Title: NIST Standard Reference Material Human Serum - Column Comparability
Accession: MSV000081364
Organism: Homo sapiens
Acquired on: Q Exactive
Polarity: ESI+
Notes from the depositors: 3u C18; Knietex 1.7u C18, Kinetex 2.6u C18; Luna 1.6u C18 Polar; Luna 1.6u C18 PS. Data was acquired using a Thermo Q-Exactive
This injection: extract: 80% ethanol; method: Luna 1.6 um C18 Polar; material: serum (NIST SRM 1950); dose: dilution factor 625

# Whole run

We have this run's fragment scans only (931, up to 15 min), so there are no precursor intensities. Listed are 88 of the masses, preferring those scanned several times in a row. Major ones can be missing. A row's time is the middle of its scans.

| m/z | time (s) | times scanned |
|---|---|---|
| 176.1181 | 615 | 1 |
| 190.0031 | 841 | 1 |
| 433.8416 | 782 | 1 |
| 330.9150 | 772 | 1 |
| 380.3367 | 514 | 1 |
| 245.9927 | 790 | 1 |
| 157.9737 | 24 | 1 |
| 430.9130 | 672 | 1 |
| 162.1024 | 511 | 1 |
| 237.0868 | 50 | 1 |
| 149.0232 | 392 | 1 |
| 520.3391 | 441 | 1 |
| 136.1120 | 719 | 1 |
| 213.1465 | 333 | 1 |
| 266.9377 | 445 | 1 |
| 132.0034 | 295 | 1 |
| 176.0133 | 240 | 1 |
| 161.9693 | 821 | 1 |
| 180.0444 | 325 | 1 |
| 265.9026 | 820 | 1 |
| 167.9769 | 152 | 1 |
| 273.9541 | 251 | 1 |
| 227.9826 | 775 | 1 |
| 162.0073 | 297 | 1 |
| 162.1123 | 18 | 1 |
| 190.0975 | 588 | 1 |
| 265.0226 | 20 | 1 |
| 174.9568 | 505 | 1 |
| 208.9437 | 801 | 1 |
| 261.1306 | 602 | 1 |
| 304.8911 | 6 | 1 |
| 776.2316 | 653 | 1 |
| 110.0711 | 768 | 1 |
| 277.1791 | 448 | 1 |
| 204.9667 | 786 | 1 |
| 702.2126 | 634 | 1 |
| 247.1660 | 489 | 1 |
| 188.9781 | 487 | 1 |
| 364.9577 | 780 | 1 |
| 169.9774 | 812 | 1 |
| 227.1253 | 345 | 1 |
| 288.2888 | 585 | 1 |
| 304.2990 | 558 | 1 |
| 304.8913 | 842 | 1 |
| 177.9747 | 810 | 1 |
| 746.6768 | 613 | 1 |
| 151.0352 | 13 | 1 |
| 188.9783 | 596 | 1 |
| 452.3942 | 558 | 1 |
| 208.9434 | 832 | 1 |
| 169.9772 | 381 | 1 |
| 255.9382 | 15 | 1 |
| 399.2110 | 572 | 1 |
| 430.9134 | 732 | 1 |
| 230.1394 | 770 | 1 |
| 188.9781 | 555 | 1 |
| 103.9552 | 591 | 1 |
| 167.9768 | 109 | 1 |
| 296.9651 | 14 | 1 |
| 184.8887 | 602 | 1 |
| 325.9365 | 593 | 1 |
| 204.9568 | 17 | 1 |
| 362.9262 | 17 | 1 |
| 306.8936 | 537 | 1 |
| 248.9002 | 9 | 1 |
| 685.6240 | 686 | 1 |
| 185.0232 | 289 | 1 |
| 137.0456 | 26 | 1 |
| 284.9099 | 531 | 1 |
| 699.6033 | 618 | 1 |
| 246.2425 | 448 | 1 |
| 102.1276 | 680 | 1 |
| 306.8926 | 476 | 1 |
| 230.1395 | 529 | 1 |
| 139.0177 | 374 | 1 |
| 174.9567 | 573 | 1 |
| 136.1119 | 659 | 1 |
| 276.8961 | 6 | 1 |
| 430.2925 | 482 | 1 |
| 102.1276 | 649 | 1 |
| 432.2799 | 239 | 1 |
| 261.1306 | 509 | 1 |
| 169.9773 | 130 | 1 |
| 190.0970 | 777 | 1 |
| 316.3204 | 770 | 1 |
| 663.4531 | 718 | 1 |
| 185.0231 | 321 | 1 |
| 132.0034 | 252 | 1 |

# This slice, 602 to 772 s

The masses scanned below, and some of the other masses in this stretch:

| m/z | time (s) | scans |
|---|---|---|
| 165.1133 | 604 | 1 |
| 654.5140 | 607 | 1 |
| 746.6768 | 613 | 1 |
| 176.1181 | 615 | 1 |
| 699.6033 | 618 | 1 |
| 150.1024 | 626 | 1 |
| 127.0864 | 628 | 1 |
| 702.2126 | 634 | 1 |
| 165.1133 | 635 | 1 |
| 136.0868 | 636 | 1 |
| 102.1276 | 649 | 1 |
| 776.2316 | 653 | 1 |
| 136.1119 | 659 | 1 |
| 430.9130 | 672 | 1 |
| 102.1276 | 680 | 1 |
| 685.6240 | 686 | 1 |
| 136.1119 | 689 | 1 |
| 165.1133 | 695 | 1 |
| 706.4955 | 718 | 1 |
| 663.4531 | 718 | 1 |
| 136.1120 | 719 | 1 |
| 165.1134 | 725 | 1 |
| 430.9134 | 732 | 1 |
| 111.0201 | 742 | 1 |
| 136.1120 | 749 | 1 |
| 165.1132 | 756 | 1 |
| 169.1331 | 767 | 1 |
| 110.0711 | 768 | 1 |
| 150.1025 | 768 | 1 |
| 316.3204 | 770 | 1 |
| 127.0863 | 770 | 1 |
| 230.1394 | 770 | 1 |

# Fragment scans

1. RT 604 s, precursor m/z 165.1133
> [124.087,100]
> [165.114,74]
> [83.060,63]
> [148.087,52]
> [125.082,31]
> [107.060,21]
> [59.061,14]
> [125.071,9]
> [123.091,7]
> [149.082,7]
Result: Ion formula C8H13N4+; adduct and structure open. Confidence 1.00.

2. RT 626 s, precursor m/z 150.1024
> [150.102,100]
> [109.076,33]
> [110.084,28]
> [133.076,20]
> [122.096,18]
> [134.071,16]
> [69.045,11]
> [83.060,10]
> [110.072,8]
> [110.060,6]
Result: Peaks explained: 133.076 C8H9N2+, 109.076 C6H9N2+. Ion formula C8H12N3+; adduct and structure open. Confidence 1.00.

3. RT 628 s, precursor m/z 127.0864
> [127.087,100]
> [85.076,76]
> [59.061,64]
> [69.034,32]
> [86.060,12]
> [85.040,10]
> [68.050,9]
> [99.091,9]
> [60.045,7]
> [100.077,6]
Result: Assigned ions: 86.060 C4H8NO+, 85.076 C4H9N2+, 69.034 C4H5O+, 59.061 C2H7N2+. Ion formula C6H11N2O+; adduct and structure open. Confidence 1.00.

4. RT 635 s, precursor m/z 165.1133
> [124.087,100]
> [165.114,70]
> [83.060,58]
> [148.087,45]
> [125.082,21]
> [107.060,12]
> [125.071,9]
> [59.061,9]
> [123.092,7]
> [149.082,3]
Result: Peaks explained: 124.087 C6H10N3+, 83.060 C4H7N2+. Ion formula C8H13N4+; adduct and structure open. Confidence 1.00.

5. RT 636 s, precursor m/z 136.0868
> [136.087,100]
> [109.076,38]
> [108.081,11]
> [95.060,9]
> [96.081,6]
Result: Fragments: 109.076 C6H9N2+, 95.060 C5H7N2+. Ion formula C7H10N3+; adduct and structure open. Confidence 0.99.
Chance of each structure for C7H11N3O [M+H-H2O]+:
N-Acetylhistamine, CC(=O)NCCc1c[nH]cn1: 11%
other: 89%

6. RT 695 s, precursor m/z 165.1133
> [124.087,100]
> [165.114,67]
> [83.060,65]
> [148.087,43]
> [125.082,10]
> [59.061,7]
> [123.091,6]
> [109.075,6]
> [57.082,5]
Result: Fragment formulas: 148.087 C8H10N3+, 125.082 C5H9N4+, 124.087 C6H10N3+, 83.060 C4H7N2+. Ion formula C8H13N4+; adduct and structure open. Confidence 1.00.

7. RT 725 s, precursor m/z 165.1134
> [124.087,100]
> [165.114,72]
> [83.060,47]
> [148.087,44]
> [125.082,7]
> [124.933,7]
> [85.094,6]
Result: Peaks explained: 124.087 C6H10N3+, 83.060 C4H7N2+. Ion formula C8H13N4+; adduct and structure open. Confidence 1.00.

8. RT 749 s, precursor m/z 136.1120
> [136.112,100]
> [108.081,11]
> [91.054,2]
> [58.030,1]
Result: Fragment formulas: 108.081 C7H10N+, 91.054 C7H7+. Ion formula C9H14N+; adduct and structure open. Confidence 0.99.

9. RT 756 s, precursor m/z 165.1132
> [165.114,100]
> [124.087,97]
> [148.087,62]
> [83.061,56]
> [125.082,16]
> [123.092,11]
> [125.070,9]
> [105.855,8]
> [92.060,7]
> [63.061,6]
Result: Fragments: 148.087 C8H10N3+, 124.087 C6H10N3+, 83.061 C4H7N2+. Ion formula C8H13N4+; adduct and structure open. Confidence 1.00.

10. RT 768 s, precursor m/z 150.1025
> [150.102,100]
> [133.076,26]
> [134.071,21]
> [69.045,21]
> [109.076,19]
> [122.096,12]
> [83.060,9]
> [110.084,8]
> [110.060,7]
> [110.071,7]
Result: Assigned product ions: 134.071 C7H8N3+, 133.076 C8H9N2+, 109.076 C6H9N2+, 69.045 C3H5N2+. Ion formula C8H12N3+; adduct and structure open. Confidence 1.00.

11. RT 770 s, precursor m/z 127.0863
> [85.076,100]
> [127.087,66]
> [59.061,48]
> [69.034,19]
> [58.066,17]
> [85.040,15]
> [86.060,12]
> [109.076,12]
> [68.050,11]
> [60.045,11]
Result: Peaks explained: 85.076 C4H9N2+, 69.034 C4H5O+, 59.061 C2H7N2+. Ion formula C6H11N2O+; adduct and structure open. Confidence 1.00.

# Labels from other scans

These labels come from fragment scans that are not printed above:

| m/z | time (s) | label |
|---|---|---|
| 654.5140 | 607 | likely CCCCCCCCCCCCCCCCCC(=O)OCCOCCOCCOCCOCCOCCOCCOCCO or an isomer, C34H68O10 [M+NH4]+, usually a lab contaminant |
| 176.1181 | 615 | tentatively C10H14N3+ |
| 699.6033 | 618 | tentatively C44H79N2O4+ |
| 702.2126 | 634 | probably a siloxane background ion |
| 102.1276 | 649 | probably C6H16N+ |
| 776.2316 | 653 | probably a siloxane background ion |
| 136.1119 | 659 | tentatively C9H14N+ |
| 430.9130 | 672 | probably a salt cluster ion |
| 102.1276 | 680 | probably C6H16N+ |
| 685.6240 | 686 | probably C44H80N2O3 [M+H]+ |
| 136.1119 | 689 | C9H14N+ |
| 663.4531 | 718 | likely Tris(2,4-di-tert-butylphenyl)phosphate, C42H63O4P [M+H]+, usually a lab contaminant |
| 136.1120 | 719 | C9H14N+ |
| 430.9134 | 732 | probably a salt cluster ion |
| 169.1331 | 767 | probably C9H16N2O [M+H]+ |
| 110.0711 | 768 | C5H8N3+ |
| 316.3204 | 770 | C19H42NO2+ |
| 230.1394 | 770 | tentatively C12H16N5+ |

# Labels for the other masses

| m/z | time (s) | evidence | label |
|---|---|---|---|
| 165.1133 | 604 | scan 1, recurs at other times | C8H13N4+ (perhaps background, or a peak's tail) |
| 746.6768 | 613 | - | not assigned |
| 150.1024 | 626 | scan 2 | C8H12N3+ |
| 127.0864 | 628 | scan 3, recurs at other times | C6H11N2O+ (perhaps background, or a peak's tail) |
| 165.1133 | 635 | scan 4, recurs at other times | C8H13N4+ (perhaps background, or a peak's tail) |
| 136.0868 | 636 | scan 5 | C7H10N3+ |
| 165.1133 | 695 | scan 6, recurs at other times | C8H13N4+ (perhaps background, or a peak's tail) |
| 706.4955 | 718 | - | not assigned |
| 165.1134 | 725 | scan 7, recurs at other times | C8H13N4+ (perhaps background, or a peak's tail) |
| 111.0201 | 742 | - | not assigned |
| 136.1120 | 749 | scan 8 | C9H14N+ |
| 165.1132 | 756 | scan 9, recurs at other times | C8H13N4+ (perhaps background, or a peak's tail) |
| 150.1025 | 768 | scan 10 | C8H12N3+ |
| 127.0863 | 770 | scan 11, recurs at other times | C6H11N2O+ (perhaps background, or a peak's tail) |